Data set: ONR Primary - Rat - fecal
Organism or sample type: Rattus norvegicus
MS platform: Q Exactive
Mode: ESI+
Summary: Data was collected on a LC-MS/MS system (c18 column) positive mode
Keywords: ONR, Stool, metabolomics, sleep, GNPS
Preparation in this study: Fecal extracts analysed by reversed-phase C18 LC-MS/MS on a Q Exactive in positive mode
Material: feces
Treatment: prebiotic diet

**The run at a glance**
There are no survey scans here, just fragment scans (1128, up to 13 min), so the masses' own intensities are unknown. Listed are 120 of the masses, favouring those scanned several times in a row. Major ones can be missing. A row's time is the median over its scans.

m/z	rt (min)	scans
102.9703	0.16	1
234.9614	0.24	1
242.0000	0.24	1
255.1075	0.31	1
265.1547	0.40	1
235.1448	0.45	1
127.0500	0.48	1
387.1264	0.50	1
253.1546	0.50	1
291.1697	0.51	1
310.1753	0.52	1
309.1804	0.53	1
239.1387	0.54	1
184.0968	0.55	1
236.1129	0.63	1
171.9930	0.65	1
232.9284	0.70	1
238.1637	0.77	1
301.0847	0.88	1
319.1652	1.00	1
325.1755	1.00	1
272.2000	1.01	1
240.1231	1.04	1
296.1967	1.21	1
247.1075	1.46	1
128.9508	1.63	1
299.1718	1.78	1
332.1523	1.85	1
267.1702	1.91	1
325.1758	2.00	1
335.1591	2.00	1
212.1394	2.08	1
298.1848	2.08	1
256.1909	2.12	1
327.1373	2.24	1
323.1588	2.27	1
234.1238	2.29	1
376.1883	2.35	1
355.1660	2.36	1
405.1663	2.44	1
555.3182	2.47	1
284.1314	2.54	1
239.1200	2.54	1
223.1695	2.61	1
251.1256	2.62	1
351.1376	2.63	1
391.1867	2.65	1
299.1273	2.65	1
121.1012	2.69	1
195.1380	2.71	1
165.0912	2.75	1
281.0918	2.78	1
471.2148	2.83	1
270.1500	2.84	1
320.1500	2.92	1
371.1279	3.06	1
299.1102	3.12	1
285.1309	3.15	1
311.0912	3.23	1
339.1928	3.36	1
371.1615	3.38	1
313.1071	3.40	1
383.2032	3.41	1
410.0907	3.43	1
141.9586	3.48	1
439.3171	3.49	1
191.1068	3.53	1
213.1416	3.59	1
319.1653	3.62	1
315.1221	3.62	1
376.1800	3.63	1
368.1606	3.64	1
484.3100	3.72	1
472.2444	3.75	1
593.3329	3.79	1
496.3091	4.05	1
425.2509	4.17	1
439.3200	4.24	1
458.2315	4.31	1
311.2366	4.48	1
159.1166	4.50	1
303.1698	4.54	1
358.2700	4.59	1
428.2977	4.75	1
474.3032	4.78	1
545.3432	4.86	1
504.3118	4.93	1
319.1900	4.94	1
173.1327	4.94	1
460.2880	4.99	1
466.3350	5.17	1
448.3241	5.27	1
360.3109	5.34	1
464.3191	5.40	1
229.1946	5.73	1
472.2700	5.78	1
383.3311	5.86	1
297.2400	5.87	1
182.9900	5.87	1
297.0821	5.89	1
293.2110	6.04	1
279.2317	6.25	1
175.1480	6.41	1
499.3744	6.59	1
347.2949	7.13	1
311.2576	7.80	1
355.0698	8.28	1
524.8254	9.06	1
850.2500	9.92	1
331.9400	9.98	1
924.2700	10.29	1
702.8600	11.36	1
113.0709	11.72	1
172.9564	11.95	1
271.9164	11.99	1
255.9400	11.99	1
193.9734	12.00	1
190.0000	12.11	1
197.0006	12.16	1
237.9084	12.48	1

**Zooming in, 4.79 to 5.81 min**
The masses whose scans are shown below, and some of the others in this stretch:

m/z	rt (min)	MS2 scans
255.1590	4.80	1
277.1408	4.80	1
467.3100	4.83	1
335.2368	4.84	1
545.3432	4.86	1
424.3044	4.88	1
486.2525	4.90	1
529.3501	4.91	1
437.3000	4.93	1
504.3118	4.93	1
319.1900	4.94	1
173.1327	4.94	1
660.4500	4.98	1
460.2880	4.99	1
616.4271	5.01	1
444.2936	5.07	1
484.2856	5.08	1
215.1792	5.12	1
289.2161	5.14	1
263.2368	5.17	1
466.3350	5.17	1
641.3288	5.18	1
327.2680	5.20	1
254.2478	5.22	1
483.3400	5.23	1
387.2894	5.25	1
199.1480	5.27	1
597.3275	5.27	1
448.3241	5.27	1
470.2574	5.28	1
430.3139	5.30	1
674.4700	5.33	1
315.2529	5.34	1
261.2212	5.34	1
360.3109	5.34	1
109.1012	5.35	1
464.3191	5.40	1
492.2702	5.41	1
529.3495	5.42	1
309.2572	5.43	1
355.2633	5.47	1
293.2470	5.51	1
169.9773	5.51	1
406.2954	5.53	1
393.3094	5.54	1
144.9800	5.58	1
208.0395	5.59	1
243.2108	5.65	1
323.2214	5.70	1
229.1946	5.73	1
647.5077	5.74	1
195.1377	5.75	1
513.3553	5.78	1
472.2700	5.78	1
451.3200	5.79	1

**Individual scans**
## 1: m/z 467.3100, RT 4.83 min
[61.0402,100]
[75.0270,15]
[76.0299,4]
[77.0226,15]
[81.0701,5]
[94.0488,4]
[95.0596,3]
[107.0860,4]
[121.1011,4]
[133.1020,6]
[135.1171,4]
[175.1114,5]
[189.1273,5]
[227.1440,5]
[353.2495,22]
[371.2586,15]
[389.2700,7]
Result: By mass alone: 133.1020 C10H13+. Ranked ion formulas (unconfirmed): C25H43N2O6+ 0.09. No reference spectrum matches.

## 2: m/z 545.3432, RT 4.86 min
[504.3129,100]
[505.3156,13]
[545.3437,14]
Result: Tentative composition C30H50NaO7+. This scan alone may not settle the call. Some main peaks are unassigned, so the spectrum may be mixed.

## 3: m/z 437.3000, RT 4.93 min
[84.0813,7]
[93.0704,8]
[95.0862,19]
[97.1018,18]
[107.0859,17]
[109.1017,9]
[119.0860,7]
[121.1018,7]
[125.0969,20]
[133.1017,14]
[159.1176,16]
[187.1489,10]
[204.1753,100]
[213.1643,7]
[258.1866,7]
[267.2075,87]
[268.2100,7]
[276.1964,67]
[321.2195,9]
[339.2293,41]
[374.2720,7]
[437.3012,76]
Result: Tentative composition C24H41N2O5+.
Peak formulas, by exact mass:
437.3012: C24H41N2O5+ (precursor)
339.2293: C18H31N2O4+ loss of C6H10O
276.1964: C17H26NO2+ loss of C7H15NO3
267.2075: C15H27N2O2+ loss of C9H14O3
258.1866: C17H24NO+ loss of C7H17NO4
213.1643: C16H21+
204.1753: C14H22N+
187.1489: C14H19+
159.1176: C12H15+
133.1017: C10H13+
125.0969: C8H13O+
121.1018: C9H13+
119.0860: C9H11+
109.1017: C8H13+
107.0859: C8H11+
97.1018: C7H13+
95.0862: C7H11+
93.0704: C7H9+
84.0813: C5H10N+

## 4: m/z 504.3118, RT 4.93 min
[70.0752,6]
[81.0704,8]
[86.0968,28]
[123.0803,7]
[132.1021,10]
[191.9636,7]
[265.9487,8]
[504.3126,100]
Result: [M+Na]+ of C27H47NO4S; best candidate, uncertain: CSCCNC(=O)CCC(C)C1CCC2C3C(O)C(O)C4CC(O)CCC4(C)C3CCC12C. Class: Steroids and steroid derivatives. This ion alone may not settle the call.
Peak formulas, by exact mass:
504.3126: C27H47NNaO4S+ (precursor)
132.1021: C6H14NO2+
123.0803: C8H11O+
86.0968: C5H12N+
81.0704: C6H9+

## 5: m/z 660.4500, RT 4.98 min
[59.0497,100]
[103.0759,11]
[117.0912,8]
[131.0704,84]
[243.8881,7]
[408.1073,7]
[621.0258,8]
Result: Ranked ion formulas (unconfirmed): C35H66NO8S+ 0.74. Top candidate: [M+H]+ of C35H65NO8S. Assuming C35H66NO8S+: assigned ions: 131.0704 C6H11O3+, 117.0912 C6H13O2+, 103.0759 C5H11O2+, 59.0497 C3H7O+. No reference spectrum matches.

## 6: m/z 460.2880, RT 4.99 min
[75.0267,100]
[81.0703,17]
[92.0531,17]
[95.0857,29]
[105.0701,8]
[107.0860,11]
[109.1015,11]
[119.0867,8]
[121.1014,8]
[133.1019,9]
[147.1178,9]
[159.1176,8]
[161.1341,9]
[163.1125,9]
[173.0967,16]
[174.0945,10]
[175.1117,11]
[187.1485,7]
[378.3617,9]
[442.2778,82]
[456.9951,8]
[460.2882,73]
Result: Tentative composition C27H42NO3S+.
Peak formulas, by exact mass:
460.2882: C27H42NO3S+ (precursor)
442.2778: C27H40NO2S+ loss of H2O
187.1485: C14H19+
175.1117: C12H15O+
174.0945: C8H16NOS+
173.0967: C12H13O+
163.1125: C11H15O+
159.1176: C12H15+
147.1178: C11H15+
133.1019: C10H13+
121.1014: C9H13+
119.0867: C9H11+
109.1015: C8H13+
107.0860: C8H11+
105.0701: C8H9+
95.0857: C7H11+
92.0531: C3H10NS+
81.0703: C6H9+
75.0267: C3H7S+

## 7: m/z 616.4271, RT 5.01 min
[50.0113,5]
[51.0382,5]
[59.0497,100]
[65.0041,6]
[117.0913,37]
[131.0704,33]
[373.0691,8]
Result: Tentative composition C29H62NO12+.
Peak formulas, by exact mass:
131.0704: C6H11O3+
117.0913: C6H13O2+
59.0497: C3H7O+

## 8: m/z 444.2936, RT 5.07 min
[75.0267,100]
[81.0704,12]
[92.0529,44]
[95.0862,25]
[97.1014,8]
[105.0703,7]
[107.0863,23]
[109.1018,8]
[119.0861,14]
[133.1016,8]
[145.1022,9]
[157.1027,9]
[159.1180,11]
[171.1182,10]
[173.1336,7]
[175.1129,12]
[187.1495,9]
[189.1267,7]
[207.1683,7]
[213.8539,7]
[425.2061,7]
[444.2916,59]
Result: By mass alone: 173.1336 C13H17+, 133.1016 C10H13+, 119.0861 C9H11+, 109.1018 C8H13+, 107.0863 C8H11+, 105.0703 C8H9+, 97.1014 C7H13+, 95.0862 C7H11+, 81.0704 C6H9+. Formula: undetermined. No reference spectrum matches.

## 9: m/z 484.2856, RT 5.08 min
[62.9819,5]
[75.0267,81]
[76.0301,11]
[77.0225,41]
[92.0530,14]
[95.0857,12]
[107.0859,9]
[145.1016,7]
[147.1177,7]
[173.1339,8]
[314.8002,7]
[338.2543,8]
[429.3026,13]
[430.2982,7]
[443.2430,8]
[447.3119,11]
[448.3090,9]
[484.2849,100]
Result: Tentative composition C24H47KNO4S+. This ion alone may not settle the call.
Peak formulas, by exact mass:
484.2849: C24H47KNO4S+ (precursor)
430.2982: C23H44NO4S+ loss of CH3K
429.3026: C24H45O4S+ loss of H2KN
147.1177: C11H15+
145.1016: C11H13+
107.0859: C8H11+
95.0857: C7H11+
92.0530: C3H10NS+
77.0225: C2H5O3+
75.0267: C3H7S+

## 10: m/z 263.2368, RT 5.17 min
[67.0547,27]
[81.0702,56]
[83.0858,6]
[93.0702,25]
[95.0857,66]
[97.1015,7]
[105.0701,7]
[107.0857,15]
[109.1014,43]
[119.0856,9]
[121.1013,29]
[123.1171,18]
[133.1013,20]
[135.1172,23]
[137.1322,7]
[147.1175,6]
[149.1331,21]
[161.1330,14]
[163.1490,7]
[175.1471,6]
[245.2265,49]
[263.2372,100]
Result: Ion formula C18H31O+; adduct and structure open. Class: Fatty Acyls.
Peak formulas, by exact mass:
263.2372: C18H31O+ (precursor)
245.2265: C18H29+ loss of H2O
163.1490: C12H19+ loss of C6H12O
161.1330: C12H17+ loss of C6H14O
149.1331: C11H17+ loss of C7H14O
147.1175: C11H15+ loss of C7H16O
137.1322: C10H17+ loss of C8H14O
135.1172: C10H15+ loss of C8H16O
133.1013: C10H13+ loss of C8H18O
123.1171: C9H15+ loss of C9H16O
121.1013: C9H13+ loss of C9H18O
119.0856: C9H11+ loss of C9H20O
109.1014: C8H13+ loss of C10H18O
107.0857: C8H11+ loss of C10H20O
105.0701: C8H9+ loss of C10H22O
97.1015: C7H13+ loss of C11H18O
95.0857: C7H11+ loss of C11H20O
93.0702: C7H9+ loss of C11H22O
83.0858: C6H11+ loss of C12H20O
81.0702: C6H9+ loss of C12H22O
67.0547: C5H7+ loss of C13H24O

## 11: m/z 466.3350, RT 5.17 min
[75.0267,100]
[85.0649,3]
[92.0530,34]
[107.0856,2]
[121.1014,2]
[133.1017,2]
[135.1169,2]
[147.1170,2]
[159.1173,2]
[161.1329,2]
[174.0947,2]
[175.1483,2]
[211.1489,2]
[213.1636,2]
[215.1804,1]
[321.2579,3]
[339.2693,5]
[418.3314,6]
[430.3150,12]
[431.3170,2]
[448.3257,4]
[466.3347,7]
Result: Tentatively CSCCNC(=O)CCC(C)C1CCC2C3CCC4CC(O)CCC4(C)C3CC(O)C12C or a related isomer (C27H47NO3S, [M+H]+). Class: Steroids and steroid derivatives.
Peak formulas, by exact mass:
466.3347: C27H48NO3S+ (precursor)
448.3257: C27H46NO2S+ loss of H2O
430.3150: C27H44NOS+ loss of 2 H2O
418.3314: C26H44NO3+ loss of CH4S
339.2693: C24H35O+
92.0530: C3H10NS+
75.0267: C3H7S+
Possible structures for C27H47NO3S [M+H]+ (probability):
CSCCNC(=O)CCC(C)C1CCC2C3CCC4CC(O)CCC4(C)C3CC(O)C12C, p=0.25
CSCCNC(=O)CCC(C)C1CCC2C3C(O)CC4CC(O)CCC4(C)C3CCC12C, p=0.19
other, p=0.56

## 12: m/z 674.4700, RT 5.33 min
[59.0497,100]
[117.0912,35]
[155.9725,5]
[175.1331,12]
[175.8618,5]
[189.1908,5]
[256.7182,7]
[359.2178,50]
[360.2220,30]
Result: By mass alone: 117.0912 C6H13O2+, 59.0497 C3H7O+. Formula: undetermined. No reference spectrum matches.

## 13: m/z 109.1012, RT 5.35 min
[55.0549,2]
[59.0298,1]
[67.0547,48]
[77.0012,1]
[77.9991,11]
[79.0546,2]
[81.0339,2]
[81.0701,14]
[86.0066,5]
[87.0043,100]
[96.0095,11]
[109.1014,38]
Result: Ion formula C8H13+; adduct and structure open. This scan alone may not settle the call. Some main peaks are unassigned, so the spectrum may be mixed.

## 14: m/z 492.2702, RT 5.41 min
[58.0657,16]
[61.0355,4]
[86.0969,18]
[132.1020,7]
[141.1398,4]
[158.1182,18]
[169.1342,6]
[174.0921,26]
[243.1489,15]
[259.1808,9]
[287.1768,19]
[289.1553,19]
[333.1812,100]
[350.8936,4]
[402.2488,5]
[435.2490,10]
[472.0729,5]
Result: Likely formula C25H37N3O7 ([M+H]+, ion C25H38N3O7+). Class: Carboxylic acids and derivatives.
Peak formulas, by exact mass:
435.2490: C23H35N2O6+ loss of C2H3NO
333.1812: C18H25N2O4+ loss of C7H13NO3
289.1553: C16H21N2O3+
287.1768: C17H23N2O2+
259.1808: C16H23N2O+
243.1489: C15H19N2O+
174.0921: C11H12NO+
169.1342: C9H17N2O+
158.1182: C8H16NO2+
141.1398: C8H17N2+
132.1020: C6H14NO2+
86.0969: C5H12N+
58.0657: C3H8N+

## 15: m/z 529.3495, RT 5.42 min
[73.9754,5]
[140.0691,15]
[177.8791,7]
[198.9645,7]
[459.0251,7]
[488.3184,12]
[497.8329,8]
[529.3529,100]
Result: Tentative composition C30H50NaO6+. This scan alone may not settle the call.

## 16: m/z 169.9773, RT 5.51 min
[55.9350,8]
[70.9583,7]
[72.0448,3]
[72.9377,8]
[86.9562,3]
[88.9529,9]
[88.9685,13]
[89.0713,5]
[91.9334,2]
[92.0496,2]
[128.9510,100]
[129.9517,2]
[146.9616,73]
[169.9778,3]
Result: Likely inorganic or metal-containing ion.

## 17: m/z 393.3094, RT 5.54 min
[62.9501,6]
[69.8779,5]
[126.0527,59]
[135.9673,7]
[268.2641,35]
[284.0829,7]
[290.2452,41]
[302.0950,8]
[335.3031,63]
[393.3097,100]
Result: [M+Na]+ of C21H42N2O3; probably Myristamidopropyl betaine, CCCCCCCCCCCCCC(=O)NCCC[N+](C)(C)CC(=O)[O-] or a near isomer. Class: Carboxylic acids and derivatives.
Peak formulas, by exact mass:
393.3097: C21H42N2NaO3+ (precursor)
335.3031: C19H40N2NaO+ loss of C2H2O2
290.2452: C17H33NNaO+ loss of C4H9NO2
268.2641: C17H34NO+ loss of C4H8NNaO2
126.0527: C4H9NNaO2+

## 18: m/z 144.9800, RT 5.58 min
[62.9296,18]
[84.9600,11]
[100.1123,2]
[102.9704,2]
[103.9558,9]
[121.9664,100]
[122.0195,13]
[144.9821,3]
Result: Likely inorganic or metal-containing ion.

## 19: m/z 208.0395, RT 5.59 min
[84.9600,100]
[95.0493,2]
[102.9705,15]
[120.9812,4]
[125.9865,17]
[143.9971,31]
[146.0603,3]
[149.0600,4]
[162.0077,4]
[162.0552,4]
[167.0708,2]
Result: Likely inorganic or metal-containing ion.

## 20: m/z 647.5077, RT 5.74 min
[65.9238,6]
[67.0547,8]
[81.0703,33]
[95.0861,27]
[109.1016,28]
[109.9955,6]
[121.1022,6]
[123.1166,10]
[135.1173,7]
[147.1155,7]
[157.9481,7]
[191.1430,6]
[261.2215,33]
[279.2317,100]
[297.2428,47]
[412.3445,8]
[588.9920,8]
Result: By mass alone: 135.1173 C10H15+, 123.1166 C9H15+, 109.1016 C8H13+, 95.0861 C7H11+, 81.0703 C6H9+, 67.0547 C5H7+. Ranked ion formulas (unconfirmed): C36H71O9+ 0.48. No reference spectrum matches.

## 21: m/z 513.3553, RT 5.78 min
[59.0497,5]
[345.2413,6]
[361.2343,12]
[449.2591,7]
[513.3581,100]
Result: Tentative composition C30H50NaO5+.
Peak formulas, by exact mass:
513.3581: C30H50NaO5+ (precursor)
361.2343: C20H34NaO4+ loss of C10H16O
345.2413: C20H34NaO3+ loss of C10H16O2
59.0497: C3H7O+
Possible structures for C30H50O5 [M+Na]+ (probability):
CC(CCC(O)C(C)(C)O)C1C(O)CC2(C)C3CC=C4C(CCC(O)C4(C)C)C3(C)C(=O)CC12C, p=0.12
other, p=0.88

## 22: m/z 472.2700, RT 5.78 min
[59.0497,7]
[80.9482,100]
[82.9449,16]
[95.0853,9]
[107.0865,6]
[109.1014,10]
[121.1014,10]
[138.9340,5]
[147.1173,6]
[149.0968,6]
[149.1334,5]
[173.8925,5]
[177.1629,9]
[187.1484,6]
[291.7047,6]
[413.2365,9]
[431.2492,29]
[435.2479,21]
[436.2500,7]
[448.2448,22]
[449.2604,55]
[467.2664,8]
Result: By mass alone: 149.1334 C11H17+, 149.0968 C10H13O+, 147.1173 C11H15+, 121.1014 C9H13+, 109.1014 C8H13+, 95.0853 C7H11+, 59.0497 C3H7O+. Formula: undetermined. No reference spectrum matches.

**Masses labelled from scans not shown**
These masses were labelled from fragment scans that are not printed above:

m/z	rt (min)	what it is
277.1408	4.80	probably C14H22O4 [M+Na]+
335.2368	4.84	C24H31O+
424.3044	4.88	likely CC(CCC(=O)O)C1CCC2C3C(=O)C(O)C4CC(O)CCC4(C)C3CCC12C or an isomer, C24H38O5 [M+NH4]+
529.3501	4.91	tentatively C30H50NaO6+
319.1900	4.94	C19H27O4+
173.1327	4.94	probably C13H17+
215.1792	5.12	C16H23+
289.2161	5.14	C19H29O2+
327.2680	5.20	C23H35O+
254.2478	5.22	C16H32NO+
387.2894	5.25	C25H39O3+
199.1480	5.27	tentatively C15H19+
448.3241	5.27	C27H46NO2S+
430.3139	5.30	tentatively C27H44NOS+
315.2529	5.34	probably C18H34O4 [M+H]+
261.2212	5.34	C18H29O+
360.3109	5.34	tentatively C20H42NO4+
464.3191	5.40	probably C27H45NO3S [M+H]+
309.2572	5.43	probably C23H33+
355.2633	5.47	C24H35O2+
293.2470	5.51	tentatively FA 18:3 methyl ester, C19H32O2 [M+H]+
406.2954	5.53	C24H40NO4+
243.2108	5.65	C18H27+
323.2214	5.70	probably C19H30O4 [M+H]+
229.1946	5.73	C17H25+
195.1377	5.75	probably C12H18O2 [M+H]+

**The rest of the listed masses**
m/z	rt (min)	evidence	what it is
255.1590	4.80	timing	probably [M+H]+ of the molecule that gives 277.1408 (C14H22O4)
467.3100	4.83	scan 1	unassigned
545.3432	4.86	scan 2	tentatively C30H50NaO7+ (the spectrum may be mixed)
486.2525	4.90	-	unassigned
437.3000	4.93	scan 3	tentatively C24H41N2O5+
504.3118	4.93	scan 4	tentatively CSCCNC(=O)CCC(C)C1CCC2C3C(O)C(O)C4CC(O)CCC4(C)C3CCC12C, C27H47NO4S [M+Na]+
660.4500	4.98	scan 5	unassigned
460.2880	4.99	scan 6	tentatively C27H42NO3S+
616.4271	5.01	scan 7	tentatively C29H62NO12+
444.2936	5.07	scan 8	unassigned
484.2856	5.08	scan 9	tentatively C24H47KNO4S+
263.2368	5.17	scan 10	C18H31O+
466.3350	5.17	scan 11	tentatively CSCCNC(=O)CCC(C)C1CCC2C3CCC4CC(O)CCC4(C)C3CC(O)C12C or an isomer, C27H47NO3S [M+H]+
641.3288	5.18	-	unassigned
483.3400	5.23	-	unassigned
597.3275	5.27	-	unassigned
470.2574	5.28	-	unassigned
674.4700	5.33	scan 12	unassigned
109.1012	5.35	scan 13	probably C8H13+ (the spectrum may be mixed)
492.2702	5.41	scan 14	probably C25H37N3O7 [M+H]+
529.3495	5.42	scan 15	tentatively C30H50NaO6+
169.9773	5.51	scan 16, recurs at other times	probably an inorganic or metal-containing ion (perhaps background, or a peak's tail)
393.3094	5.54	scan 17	likely Myristamidopropyl betaine or an isomer, C21H42N2O3 [M+Na]+, usually a lab contaminant
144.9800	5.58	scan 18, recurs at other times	probably an inorganic or metal-containing ion (perhaps background, or a peak's tail)
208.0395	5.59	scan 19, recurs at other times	probably an inorganic or metal-containing ion (perhaps background, or a peak's tail)
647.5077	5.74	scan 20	unassigned
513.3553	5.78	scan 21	tentatively C30H50NaO5+
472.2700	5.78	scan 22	unassigned
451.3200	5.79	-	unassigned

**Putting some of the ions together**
- At 4.80 min, 2 masses probably come from one molecule, C14H22O4: 277.1408 [M+Na]+ and 255.1590 [M+H]+.